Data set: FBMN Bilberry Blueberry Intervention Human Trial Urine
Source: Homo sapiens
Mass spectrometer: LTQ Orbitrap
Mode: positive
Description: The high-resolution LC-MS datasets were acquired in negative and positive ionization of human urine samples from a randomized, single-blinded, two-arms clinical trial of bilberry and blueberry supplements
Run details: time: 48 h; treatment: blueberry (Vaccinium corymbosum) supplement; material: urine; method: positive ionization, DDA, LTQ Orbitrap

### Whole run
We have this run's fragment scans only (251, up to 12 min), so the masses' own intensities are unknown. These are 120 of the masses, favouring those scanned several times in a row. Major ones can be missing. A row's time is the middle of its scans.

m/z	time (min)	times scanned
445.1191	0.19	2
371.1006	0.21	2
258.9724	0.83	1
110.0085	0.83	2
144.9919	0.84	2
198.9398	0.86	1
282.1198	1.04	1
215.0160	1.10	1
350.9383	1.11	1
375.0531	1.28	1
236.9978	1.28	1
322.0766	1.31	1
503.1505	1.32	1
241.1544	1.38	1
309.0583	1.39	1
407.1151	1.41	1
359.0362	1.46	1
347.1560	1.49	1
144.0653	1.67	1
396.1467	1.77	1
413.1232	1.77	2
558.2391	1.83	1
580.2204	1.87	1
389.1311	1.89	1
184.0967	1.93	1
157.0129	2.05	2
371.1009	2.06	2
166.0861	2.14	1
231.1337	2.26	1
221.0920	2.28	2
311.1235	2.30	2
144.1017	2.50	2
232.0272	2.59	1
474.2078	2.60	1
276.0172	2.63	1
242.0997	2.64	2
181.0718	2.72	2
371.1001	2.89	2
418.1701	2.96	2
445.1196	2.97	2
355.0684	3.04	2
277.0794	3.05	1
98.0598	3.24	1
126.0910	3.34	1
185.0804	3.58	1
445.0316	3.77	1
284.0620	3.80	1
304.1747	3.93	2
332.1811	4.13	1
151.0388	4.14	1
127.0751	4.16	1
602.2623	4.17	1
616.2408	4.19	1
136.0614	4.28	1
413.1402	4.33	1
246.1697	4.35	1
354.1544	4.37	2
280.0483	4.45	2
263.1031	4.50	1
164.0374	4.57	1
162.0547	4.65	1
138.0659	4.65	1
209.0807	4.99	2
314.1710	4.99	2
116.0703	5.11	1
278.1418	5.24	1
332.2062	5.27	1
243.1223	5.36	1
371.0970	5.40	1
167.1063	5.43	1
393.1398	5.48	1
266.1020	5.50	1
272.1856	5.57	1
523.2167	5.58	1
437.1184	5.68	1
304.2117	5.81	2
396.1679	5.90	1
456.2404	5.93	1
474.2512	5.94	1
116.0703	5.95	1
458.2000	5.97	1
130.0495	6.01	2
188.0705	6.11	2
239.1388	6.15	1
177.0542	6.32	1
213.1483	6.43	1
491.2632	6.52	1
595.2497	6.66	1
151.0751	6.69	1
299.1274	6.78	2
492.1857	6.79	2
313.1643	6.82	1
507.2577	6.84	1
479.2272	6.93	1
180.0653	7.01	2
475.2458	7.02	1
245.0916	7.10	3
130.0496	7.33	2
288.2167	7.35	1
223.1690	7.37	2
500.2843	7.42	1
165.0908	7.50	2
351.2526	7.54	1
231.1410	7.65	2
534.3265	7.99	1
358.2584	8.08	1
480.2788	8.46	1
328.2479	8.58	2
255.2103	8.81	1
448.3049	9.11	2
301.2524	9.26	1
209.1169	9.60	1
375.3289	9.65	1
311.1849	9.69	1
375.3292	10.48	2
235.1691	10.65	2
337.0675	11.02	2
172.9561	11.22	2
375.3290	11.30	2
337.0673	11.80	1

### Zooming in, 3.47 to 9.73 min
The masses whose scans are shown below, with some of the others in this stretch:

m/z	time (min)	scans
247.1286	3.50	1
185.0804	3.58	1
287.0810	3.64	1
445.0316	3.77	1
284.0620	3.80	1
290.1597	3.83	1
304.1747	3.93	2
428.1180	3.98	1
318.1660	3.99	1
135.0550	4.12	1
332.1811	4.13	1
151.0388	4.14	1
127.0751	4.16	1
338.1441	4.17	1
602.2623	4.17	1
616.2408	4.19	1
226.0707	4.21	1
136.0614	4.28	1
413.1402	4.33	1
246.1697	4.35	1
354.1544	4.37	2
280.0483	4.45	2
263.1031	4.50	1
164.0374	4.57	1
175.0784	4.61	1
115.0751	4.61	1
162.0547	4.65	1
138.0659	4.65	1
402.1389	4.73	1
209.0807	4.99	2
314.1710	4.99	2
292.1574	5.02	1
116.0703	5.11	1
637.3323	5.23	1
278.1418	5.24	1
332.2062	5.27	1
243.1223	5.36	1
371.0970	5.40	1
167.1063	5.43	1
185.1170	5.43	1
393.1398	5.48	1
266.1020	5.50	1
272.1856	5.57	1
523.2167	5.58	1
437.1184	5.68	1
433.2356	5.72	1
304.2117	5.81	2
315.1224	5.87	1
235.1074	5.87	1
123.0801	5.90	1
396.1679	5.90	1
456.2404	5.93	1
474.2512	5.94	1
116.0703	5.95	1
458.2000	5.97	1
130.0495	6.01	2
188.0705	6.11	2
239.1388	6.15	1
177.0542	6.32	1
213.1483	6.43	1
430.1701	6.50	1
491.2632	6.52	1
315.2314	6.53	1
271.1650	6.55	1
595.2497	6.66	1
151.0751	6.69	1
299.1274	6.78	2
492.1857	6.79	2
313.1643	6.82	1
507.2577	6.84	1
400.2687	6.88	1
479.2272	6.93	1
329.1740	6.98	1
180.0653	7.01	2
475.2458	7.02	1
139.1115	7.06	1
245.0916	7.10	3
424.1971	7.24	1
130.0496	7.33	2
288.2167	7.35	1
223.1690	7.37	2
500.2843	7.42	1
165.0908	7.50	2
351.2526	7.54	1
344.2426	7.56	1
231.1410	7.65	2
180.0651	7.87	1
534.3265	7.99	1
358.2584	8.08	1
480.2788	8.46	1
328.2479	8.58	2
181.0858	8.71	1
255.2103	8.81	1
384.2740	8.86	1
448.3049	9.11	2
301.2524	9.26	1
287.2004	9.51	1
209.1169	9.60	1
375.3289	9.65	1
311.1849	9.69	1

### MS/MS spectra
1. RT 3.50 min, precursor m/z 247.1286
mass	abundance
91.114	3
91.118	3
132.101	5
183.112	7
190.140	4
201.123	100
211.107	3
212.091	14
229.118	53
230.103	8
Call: C10H19N2O5+; most likely C10H18N2O5 as [M+H]+. No structure assigned.
Fragment ions:
- m/z 132.101 C6H14NO2+ (loss of C4H5NO3)
- m/z 183.112 C9H15N2O2+ (loss of CH2O2 + H2O)
- m/z 201.123 C9H17N2O3+ (loss of CH2O2)
- m/z 212.091 C10H14NO4+ (loss of H2O + NH3)
- m/z 229.118 C10H17N2O4+ (loss of H2O)

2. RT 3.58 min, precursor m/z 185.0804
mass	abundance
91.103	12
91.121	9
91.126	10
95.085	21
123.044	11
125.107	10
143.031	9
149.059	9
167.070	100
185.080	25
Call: C9H13O4+; most likely C9H12O4 as [M+H]+. No structure assigned.
Fragment ions:
- m/z 95.085 C7H11+ (loss of C2H2O4)
- m/z 123.044 C7H7O2+ (loss of C2H6O2)
- m/z 149.059 C9H9O2+ (loss of 2 H2O)
- m/z 167.070 C9H11O3+ (loss of H2O)
- m/z 185.080 C9H13O4+ (precursor)

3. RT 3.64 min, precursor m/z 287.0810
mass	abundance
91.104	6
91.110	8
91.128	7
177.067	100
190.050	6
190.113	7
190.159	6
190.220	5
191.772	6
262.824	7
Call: Tentative composition C9H21O6P2+. This scan alone may not settle the call.
Fragment ions:
- m/z 177.067 C7H14O3P+ (loss of C2H7O3P)
Candidates for C9H20O6P2 [M+H]+, with the chance of each:
- CCC1(COP(C)(=O)OC)COP(C)(=O)OC1, p=0.21
- other, p=0.79

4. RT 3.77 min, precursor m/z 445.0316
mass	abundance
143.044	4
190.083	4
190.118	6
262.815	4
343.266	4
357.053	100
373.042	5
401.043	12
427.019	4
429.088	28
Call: No annotation.

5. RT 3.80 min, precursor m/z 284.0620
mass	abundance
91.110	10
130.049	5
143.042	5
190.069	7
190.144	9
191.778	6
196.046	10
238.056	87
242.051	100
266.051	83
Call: Mass differences fit H2O to 266.051, C2H2O to 242.051, CH2O2 to 238.056.

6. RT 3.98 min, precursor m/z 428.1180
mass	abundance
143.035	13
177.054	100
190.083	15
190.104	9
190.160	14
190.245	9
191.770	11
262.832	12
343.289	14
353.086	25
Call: Tentative composition C18H22NO11+. This scan alone may not settle the call.
Fragment ions:
- m/z 177.054 C10H9O3+
- m/z 353.086 C16H17O9+ (loss of C2H5NO2)

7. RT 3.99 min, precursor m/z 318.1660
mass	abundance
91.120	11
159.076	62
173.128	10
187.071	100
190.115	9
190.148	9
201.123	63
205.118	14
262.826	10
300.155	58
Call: C13H24N3O6+; most likely C13H23N3O6 as [M+H]+. No structure assigned.
Fragment ions:
- m/z 159.076 C6H11N2O3+ (loss of C7H13NO3)
- m/z 173.128 C8H17N2O2+ (loss of C5H7NO4)
- m/z 187.071 C7H11N2O4+ (loss of C6H13NO2)
- m/z 201.123 C9H17N2O3+ (loss of C4H7NO3)
- m/z 205.118 C8H17N2O4+ (loss of C5H7NO2)
- m/z 300.155 C13H22N3O5+ (loss of H2O)

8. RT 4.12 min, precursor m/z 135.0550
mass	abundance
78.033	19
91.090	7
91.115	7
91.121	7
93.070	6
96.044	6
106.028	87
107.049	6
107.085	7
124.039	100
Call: C7H7N2O+; most likely C7H6N2O as [M+H]+. No structure assigned. This scan alone may not settle the call.
Fragment ions:
- m/z 78.033 C5H4N+ (loss of C2H3NO)
- m/z 96.044 C5H6NO+ (loss of C2HN)
- m/z 106.028 C6H4NO+ (loss of CH3N)

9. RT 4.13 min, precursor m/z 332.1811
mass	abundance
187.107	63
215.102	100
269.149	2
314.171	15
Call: C14H26N3O6+; most likely C14H25N3O6 as [M+H]+. No structure assigned.
Fragment ions:
- m/z 187.107 C8H15N2O3+ (loss of C6H11NO3)
- m/z 215.102 C9H15N2O4+ (loss of C5H11NO2)
- m/z 314.171 C14H24N3O5+ (loss of H2O)

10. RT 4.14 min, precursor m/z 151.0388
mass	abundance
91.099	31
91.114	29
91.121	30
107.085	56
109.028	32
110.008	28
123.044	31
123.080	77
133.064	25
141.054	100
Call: Tentative composition C8H7O3+. Much of the strong signal is not assigned to this ion.

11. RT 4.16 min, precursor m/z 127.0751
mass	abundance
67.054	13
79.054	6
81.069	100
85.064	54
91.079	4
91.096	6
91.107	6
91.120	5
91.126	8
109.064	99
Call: C7H11O2+; most likely C7H10O2 as [M+H]+. No structure assigned.
Fragment ions:
- m/z 67.054 C5H7+ (loss of C2H4O2)
- m/z 79.054 C6H7+ (loss of CH4O2)
- m/z 81.069 C6H9+ (loss of CH2O2)
- m/z 85.064 C5H9O+ (loss of C2H2O)
- m/z 109.064 C7H9O+ (loss of H2O)
Candidates for C7H10O2 [M+H]+, with the chance of each:
- CC1CC(C)C(=O)C1=O, p=0.30
- 1-Cyclohexene-1-carboxylic acid, O=C(O)C1=CCCCC1, p=0.11
- 3,4-Dimethyl-1,2-cyclopentanedione, CC1CC(=O)C(=O)C1C, p=0.05
- 3-Methyl-1,2-cyclohexanedione, CC1CCCC(=O)C1=O, p=0.05
- 3,3-dimethylcyclopentane-1,2-dione, CC1(C)CCC(=O)C1=O, p=0.03
- other, p=0.46

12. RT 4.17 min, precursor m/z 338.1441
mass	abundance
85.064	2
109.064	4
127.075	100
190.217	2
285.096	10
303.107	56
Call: C13H24NO9+; most likely C13H20O9 as [M+NH4]+. No structure assigned.
Fragment ions:
- m/z 127.075 C7H11O2+
- m/z 285.096 C13H17O7+ (loss of 2 H2O + NH3)
- m/z 303.107 C13H19O8+ (loss of H2O + NH3)

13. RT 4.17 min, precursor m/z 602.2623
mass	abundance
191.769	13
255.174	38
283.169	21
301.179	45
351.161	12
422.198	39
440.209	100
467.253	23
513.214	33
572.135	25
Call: Mass differences fit C6H10O5 to 440.209, C6H12O6 to 422.198.

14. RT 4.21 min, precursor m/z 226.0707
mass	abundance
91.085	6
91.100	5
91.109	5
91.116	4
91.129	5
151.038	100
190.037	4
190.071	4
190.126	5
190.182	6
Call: Tentative composition C10H12NO5+.
Fragment ions:
- m/z 151.038 C8H7O3+ (loss of C2H5NO2)

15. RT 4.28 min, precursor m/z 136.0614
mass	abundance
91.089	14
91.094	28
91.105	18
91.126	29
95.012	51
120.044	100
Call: Tentative composition C5H6N5+. Much of the strong signal is not assigned to this ion.

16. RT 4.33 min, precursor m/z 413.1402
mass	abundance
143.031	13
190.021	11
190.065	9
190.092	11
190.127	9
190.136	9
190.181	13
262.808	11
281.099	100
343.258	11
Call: [M+H]+ of C15H20N6O8, probably N6-Threonylcarbamoyladenosine, CC(O)C(NC(=O)Nc1ncnc2c1ncn2C1OC(CO)C(O)C1O)C(=O)O.
Fragment ions:
- m/z 190.021 C5H6N2O6+•
- m/z 190.092 C5H12N5O3+
- m/z 281.099 C10H13N6O4+ from *n1cnc2c(NC(=O)NC(C(=O)O)C(C)O)ncnc21
Candidates for C15H20N6O8 [M+H]+, with the chance of each:
- N6-Threonylcarbamoyladenosine, CC(O)C(NC(=O)Nc1ncnc2c1ncn2C1OC(CO)C(O)C1O)C(=O)O, p=0.79
- other, p=0.21

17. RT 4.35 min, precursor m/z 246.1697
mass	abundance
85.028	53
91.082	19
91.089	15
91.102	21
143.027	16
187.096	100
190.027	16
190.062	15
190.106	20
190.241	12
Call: Ion formula C12H24NO4+; adduct and structure open.

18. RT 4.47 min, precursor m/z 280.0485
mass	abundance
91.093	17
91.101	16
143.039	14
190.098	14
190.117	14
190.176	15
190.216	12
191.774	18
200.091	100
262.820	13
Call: Mass differences fit SO3 to 200.091.

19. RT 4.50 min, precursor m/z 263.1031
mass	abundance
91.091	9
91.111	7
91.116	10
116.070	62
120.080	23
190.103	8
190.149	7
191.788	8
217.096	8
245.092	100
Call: C13H15N2O4+; most likely C13H14N2O4 as [M+H]+. No structure assigned. This scan alone may not settle the call.
Fragment ions:
- m/z 116.070 C5H10NO2+ (loss of C8H5NO2)
- m/z 120.080 C8H10N+ (loss of C5H5NO4)
- m/z 217.096 C12H13N2O2+ (loss of CH2O2)
- m/z 245.092 C13H13N2O3+ (loss of H2O)

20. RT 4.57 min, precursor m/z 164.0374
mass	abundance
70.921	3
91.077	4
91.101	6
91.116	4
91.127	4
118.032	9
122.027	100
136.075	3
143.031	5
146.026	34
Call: C5H10NO3S+; most likely C5H9NO3S as [M+H]+. No structure assigned. Likely class: Carboxylic acids and derivatives. This scan alone may not settle the call.
Fragment ions:
- m/z 118.032 C4H8NOS+ (loss of CH2O2)
- m/z 122.027 C3H8NO2S+ (loss of C2H2O)
- m/z 146.026 C5H8NO2S+ (loss of H2O)
Candidates for C5H9NO3S [M+H]+, with the chance of each:
- N-acetyl-l-cysteine, CC(=O)NC(CS)C(=O)O, p=0.34
- other, p=0.66

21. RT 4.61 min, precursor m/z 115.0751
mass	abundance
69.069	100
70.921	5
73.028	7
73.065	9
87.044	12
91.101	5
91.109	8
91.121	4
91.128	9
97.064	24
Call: C6H11O2+; most likely C6H10O2 as [M+H]+. No structure assigned.
Fragment ions:
- m/z 69.069 C5H9+ (loss of CH2O2)
- m/z 73.028 C3H5O2+ (loss of C3H6)
- m/z 73.065 C4H9O+ (loss of C2H2O)
- m/z 87.044 C4H7O2+ (loss of C2H4)
- m/z 97.064 C6H9O+ (loss of H2O)
Candidates for C6H10O2 [M+H]+, with the chance of each:
- Caprolactone, O=C1CCCCCO1, p=0.20
- 5-Hexanolide, CC1CCCC(=O)O1, p=0.07
- Gamma-Caprolactone, CCC1CCC(=O)O1, p=0.05
- other, p=0.68

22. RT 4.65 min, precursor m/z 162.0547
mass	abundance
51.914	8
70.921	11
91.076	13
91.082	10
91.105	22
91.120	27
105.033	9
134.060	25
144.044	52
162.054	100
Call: C9H8NO2+; most likely C9H7NO2 as [M+H]+. No structure assigned.

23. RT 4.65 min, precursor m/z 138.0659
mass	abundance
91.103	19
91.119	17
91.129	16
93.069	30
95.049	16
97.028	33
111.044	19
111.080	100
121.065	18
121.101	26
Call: Not annotated.

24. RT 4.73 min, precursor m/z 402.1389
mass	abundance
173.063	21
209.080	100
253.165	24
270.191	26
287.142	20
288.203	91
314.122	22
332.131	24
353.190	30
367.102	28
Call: Tentative composition C17H24NO10+. Much of the strong signal is not assigned to this ion.

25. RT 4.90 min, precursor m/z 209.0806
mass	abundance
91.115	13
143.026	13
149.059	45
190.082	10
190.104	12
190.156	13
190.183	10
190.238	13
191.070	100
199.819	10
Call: C11H13O4+; most likely C11H12O4 as [M+H]+. No structure assigned.
Fragment ions:
- m/z 149.059 C9H9O2+ (loss of C2H4O2)
- m/z 191.070 C11H11O3+ (loss of H2O)
Candidates for C11H12O4 [M+H]+, with the chance of each:
- 3,4-Dimethoxycinnamic acid, COc1ccc(C=CC(=O)O)cc1OC, p=0.21
- other, p=0.79

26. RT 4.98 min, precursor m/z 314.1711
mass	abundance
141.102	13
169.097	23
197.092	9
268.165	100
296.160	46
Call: C14H24N3O5+; most likely C14H23N3O5 as [M+H]+. No structure assigned. Likely class: Carboxylic acids and derivatives.
Fragment ions:
- m/z 141.102 C7H13N2O+ (loss of C7H11NO4)
- m/z 169.097 C8H13N2O2+ (loss of C6H11NO3)
- m/z 197.092 C9H13N2O3+ (loss of C5H11NO2)
- m/z 268.165 C13H22N3O3+ (loss of CH2O2)
- m/z 296.160 C14H22N3O4+ (loss of H2O)
Candidates for C14H23N3O5 [M+H]+, with the chance of each:
- CCC1(CC)NC(=O)N(CC(=O)NC(C(=O)O)C(C)C)C1=O, p=0.13
- other, p=0.87

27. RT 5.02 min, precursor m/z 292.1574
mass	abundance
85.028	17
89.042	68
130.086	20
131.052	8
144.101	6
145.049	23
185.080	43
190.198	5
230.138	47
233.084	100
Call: Mass differences fit C3H9N to 233.084. Ranked ion formulas (unconfirmed): C13H26NO4S+ 0.76. Top candidate: [M+H]+ of C13H25NO4S. Under C13H26NO4S+: fragment formulas: 233.084 C10H17O4S+, 230.138 C11H20NO4+, 185.080 C9H13O4+, 145.049 C6H9O4+, 144.101 C7H14NO2+, 131.052 C6H11OS+, 130.086 C6H12NO2+, 89.042 C4H9S+, 85.028 C4H5O2+.

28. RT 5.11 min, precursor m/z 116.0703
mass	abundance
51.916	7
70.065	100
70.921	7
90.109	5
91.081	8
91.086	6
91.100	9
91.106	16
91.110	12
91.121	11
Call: C5H10NO2+; most likely C5H9NO2 as [M+H]+. No structure assigned. Likely class: Carboxylic acids and derivatives.
Fragment ions:
- m/z 70.065 C4H8N+ (loss of CH2O2)
Candidates for C5H9NO2 [M+H]+, with the chance of each:
- Proline, O=C(O)C1CCCN1, p=0.43
- Allylglycine, C=CCC(N)C(=O)O, p=0.04
- other, p=0.53

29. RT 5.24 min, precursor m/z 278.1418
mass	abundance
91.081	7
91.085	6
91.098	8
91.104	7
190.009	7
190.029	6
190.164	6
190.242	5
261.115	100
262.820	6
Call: Tentative composition C12H24NO4S+.
Fragment ions:
- m/z 261.115 C12H21O4S+ (loss of NH3)

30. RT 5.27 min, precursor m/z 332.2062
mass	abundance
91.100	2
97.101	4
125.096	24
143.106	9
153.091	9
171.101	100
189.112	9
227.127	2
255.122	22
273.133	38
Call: Ion formula C16H30NO6+; adduct and structure open.
Fragment ions:
- m/z 97.101 C7H13+
- m/z 125.096 C8H13O+
- m/z 143.106 C8H15O2+ (loss of C8H15NO4)
- m/z 153.091 C9H13O2+ (loss of C7H17NO4)
- m/z 171.101 C9H15O3+ (loss of C7H15NO3)
- m/z 189.112 C9H17O4+ (loss of C7H13NO2)
- m/z 255.122 C13H19O5+
- m/z 273.133 C13H21O6+ (loss of C3H9N)

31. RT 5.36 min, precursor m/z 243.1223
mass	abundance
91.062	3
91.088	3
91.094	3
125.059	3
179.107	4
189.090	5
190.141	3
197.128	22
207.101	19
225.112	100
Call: Ion formula C12H19O5+; adduct and structure open. This ion alone may not settle the call.
Fragment ions:
- m/z 189.090 C12H13O2+ (loss of 3 H2O)
- m/z 207.101 C12H15O3+ (loss of 2 H2O)
- m/z 225.112 C12H17O4+ (loss of H2O)

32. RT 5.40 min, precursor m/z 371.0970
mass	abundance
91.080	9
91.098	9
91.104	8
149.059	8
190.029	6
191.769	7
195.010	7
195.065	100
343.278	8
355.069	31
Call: Ion formula C16H19O10+; adduct and structure open.
Fragment ions:
- m/z 149.059 C9H9O2+
- m/z 195.065 C10H11O4+ (loss of C6H8O6)

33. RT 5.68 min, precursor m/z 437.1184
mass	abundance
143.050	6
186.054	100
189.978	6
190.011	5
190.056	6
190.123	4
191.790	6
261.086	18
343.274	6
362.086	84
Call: Mass differences fit C2H5NO2 to 362.086, C6H8O6 to 261.086.

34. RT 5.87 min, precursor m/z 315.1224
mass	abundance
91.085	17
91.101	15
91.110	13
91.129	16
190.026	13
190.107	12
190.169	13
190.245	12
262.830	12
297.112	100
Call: Ion formula C18H19O5+; adduct and structure open. Much of the strong signal is not assigned to this ion.

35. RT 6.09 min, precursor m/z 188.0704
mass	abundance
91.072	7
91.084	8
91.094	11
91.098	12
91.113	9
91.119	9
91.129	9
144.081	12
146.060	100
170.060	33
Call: Ion formula C11H10NO2+; adduct and structure open.
Fragment ions:
- m/z 144.081 C10H10N+ (loss of CO2)
- m/z 146.060 C9H8NO+ (loss of C2H2O)
- m/z 170.060 C11H8NO+ (loss of H2O)

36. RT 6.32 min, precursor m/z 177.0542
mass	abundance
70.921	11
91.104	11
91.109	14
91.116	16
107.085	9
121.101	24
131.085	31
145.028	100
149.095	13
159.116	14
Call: C10H9O3+; most likely C10H8O3 as [M+H]+. No structure assigned. Much of the strong signal is not assigned to this ion.

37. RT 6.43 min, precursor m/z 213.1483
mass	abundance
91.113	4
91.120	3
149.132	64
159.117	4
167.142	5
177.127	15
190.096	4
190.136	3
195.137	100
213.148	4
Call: C12H21O3+; most likely C12H20O3 as [M+H]+. No structure assigned.
Fragment ions:
- m/z 149.132 C11H17+ (loss of CH2O2 + H2O)
- m/z 159.117 C12H15+ (loss of 3 H2O)
- m/z 167.142 C11H19O+ (loss of CH2O2)
- m/z 177.127 C12H17O+ (loss of 2 H2O)
- m/z 195.137 C12H19O2+ (loss of H2O)
- m/z 213.148 C12H21O3+ (precursor)

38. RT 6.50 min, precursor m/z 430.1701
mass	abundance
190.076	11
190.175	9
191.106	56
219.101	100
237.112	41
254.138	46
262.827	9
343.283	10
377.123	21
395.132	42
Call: Ion formula C19H28NO10+; adduct and structure open.
Fragment ions:
- m/z 191.106 C12H15O2+
- m/z 219.101 C13H15O3+
- m/z 237.112 C13H17O4+ (loss of C6H11NO6)
- m/z 254.138 C13H20NO4+ (loss of C6H8O6)
- m/z 377.123 C19H21O8+ (loss of 2 H2O + NH3)
- m/z 395.132 C19H23O9+ (loss of H2O + NH3)

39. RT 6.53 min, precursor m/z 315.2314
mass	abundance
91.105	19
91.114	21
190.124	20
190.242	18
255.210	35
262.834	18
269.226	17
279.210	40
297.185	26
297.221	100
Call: Ion formula C21H31O2+; adduct and structure open. Much of the strong signal is not assigned to this ion.

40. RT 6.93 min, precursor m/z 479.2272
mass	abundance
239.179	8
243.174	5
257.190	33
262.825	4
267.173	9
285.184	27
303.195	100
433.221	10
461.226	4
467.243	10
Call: Ion formula C25H35O9+; adduct and structure open.
Fragment ions:
- m/z 239.179 C18H23+
- m/z 243.174 C17H23O+
- m/z 257.190 C18H25O+
- m/z 267.173 C19H23O+
- m/z 285.184 C19H25O2+ (loss of C6H10O7)
- m/z 303.195 C19H27O3+ (loss of C6H8O6)
- m/z 433.221 C24H33O7+ (loss of CH2O2)
Candidates for C25H34O9 [M+H]+, with the chance of each:
- 4-Hadg, CC12CCC3C(CCC4=C(OC5OC(C(=O)O)C(O)C(O)C5O)C(=O)CCC43C)C1CCC2=O, p=0.20
- other, p=0.80

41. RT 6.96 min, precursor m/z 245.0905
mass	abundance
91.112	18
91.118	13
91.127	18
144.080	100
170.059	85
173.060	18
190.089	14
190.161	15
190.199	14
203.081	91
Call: Unassigned.

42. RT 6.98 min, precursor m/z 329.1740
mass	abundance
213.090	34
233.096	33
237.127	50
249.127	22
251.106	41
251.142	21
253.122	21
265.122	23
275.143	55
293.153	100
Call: Ion formula C20H25O4+; adduct and structure open.
Fragment ions:
- m/z 213.090 C14H13O2+ (loss of C6H12O2)
- m/z 233.096 C17H13O+
- m/z 237.127 C17H17O+ (loss of C3H8O3)
- m/z 249.127 C18H17O+
- m/z 251.106 C17H15O2+
- m/z 251.142 C18H19O+ (loss of C2H6O3)
- m/z 253.122 C17H17O2+ (loss of C3H8O2)
- m/z 265.122 C18H17O2+
- m/z 275.143 C20H19O+ (loss of 3 H2O)
- m/z 293.153 C20H21O2+ (loss of 2 H2O)

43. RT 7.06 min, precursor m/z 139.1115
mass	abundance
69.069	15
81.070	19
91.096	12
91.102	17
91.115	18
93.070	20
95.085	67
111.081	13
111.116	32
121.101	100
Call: C9H15O+; most likely C9H14O as [M+H]+. No structure assigned.
Fragment ions:
- m/z 69.069 C5H9+ (loss of C4H6O)
- m/z 81.070 C6H9+ (loss of C3H6O)
- m/z 93.070 C7H9+ (loss of C2H6O)
- m/z 95.085 C7H11+ (loss of C2H4O)
- m/z 111.081 C7H11O+ (loss of C2H4)
- m/z 111.116 C8H15+ (loss of CO)
- m/z 121.101 C9H13+ (loss of H2O)
Candidates for C9H14O [M+H]+, with the chance of each:
- Trans,cis-2,6-Nonadienal, CCC=CCCC=CC=O, p=0.16
- Isophorone, CC1=CC(=O)CC(C)(C)C1, p=0.04
- other, p=0.80

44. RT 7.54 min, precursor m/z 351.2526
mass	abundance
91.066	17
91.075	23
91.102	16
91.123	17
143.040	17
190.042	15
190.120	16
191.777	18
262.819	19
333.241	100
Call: C21H35O4+; most likely C21H34O4 as [M+H]+. No structure assigned. Much of the strong signal is not assigned to this ion.

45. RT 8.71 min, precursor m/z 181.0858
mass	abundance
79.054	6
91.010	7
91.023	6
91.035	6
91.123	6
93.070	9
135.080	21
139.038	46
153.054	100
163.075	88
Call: C10H13O3+; most likely C10H12O3 as [M+H]+. No structure assigned.
Fragment ions:
- m/z 79.054 C6H7+ (loss of C4H6O3)
- m/z 93.070 C7H9+ (loss of C3H4O3)
- m/z 135.080 C9H11O+ (loss of CH2O2)
- m/z 139.038 C7H7O3+ (loss of C3H6)
- m/z 153.054 C8H9O3+ (loss of C2H4)
- m/z 163.075 C10H11O2+ (loss of H2O)

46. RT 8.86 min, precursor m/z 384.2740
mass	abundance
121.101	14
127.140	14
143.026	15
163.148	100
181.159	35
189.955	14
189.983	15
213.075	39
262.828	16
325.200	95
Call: Ion formula C21H38NO5+; adduct and structure open.
Fragment ions:
- m/z 121.101 C9H13+
- m/z 163.148 C12H19+
- m/z 181.159 C12H21O+
- m/z 213.075 C10H13O5+ (loss of C11H25N)
- m/z 325.200 C18H29O5+ (loss of C3H9N)

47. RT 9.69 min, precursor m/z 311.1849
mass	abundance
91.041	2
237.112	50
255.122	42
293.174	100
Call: C17H27O5+; most likely C17H26O5 as [M+H]+. No structure assigned.
Fragment ions:
- m/z 237.112 C13H17O4+ (loss of C4H10O)
- m/z 255.122 C13H19O5+ (loss of C4H8)
- m/z 293.174 C17H25O4+ (loss of H2O)

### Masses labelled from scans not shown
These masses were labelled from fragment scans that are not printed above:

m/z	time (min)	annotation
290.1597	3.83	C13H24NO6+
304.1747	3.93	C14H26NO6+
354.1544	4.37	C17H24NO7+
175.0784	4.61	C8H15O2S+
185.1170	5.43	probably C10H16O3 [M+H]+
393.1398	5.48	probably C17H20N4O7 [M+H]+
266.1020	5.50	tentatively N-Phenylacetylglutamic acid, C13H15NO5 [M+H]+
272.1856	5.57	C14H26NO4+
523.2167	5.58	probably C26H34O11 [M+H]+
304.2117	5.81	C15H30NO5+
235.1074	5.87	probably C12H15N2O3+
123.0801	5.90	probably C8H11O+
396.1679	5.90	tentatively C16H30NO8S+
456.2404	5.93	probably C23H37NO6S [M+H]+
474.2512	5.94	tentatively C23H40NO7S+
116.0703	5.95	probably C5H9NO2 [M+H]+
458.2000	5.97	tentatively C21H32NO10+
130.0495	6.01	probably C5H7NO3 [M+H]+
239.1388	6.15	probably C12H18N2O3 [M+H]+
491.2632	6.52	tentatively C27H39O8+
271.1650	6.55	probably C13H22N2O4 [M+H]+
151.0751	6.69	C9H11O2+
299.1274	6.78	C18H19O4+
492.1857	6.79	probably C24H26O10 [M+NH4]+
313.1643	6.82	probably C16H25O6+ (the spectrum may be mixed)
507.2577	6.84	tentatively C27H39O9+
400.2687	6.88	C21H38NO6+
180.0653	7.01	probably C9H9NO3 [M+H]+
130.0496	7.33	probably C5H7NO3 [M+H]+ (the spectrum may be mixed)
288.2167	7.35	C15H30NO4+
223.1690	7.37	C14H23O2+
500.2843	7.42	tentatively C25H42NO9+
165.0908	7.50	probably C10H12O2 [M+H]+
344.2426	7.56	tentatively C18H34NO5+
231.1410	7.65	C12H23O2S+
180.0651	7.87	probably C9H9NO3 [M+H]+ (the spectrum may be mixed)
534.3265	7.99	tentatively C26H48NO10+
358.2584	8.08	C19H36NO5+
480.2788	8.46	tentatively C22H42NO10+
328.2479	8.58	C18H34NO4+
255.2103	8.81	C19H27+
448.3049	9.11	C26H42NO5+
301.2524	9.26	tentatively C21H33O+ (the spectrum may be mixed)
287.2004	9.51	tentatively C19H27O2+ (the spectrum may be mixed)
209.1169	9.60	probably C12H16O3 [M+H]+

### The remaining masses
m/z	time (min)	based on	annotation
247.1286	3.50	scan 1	probably C10H18N2O5 [M+H]+
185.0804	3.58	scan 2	probably C9H12O4 [M+H]+
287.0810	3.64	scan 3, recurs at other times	tentatively C9H21O6P2+ (perhaps background, or a peak's tail)
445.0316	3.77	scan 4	unassigned
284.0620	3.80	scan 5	unassigned
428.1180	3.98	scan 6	tentatively C18H22NO11+
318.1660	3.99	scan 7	probably C13H23N3O6 [M+H]+
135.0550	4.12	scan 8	probably C7H6N2O [M+H]+
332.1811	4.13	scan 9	probably C14H25N3O6 [M+H]+
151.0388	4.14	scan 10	tentatively C8H7O3+ (the spectrum may be mixed)
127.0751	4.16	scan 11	probably C7H10O2 [M+H]+
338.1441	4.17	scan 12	probably C13H20O9 [M+NH4]+
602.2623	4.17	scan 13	unassigned
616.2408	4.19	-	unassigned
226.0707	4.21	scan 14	tentatively C10H12NO5+
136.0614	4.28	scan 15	tentatively C5H6N5+ (the spectrum may be mixed)
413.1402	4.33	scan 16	likely N6-Threonylcarbamoyladenosine, C15H20N6O8 [M+H]+
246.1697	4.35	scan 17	probably C12H24NO4+
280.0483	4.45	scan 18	unassigned
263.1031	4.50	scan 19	probably C13H14N2O4 [M+H]+
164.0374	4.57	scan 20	probably C5H9NO3S [M+H]+
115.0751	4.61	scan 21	probably C6H10O2 [M+H]+
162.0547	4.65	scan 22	probably C9H7NO2 [M+H]+
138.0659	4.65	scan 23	unassigned
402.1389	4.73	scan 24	tentatively C17H24NO10+ (the spectrum may be mixed)
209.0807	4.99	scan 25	probably C11H12O4 [M+H]+
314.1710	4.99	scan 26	probably C14H23N3O5 [M+H]+
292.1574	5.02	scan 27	unassigned
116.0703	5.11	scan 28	probably C5H9NO2 [M+H]+
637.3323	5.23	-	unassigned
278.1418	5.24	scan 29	tentatively C12H24NO4S+
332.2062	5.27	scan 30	C16H30NO6+
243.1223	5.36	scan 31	probably C12H19O5+
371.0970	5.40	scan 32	C16H19O10+
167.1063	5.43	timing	probably [M+H-H2O]+ of the molecule that gives 185.1170 (C10H16O3)
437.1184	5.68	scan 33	unassigned
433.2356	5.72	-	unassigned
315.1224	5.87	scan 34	probably C18H19O5+ (the spectrum may be mixed)
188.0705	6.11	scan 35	C11H10NO2+
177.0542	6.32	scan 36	probably C10H8O3 [M+H]+ (the spectrum may be mixed)
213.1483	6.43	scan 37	probably C12H20O3 [M+H]+
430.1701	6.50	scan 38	C19H28NO10+
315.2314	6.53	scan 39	probably C21H31O2+ (the spectrum may be mixed)
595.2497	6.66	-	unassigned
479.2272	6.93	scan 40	C25H35O9+
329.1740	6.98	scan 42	C20H25O4+
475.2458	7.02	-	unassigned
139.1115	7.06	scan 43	probably C9H14O [M+H]+
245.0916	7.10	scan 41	unassigned
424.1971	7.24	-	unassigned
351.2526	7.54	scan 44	probably C21H34O4 [M+H]+ (the spectrum may be mixed)
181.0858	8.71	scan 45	probably C10H12O3 [M+H]+
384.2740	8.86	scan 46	C21H38NO5+
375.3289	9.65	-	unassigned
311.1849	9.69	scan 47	probably C17H26O5 [M+H]+

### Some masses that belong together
- At 5.43 min, 2 masses probably come from one molecule, C10H16O3: 185.1170 [M+H]+ and 167.1063 [M+H-H2O]+.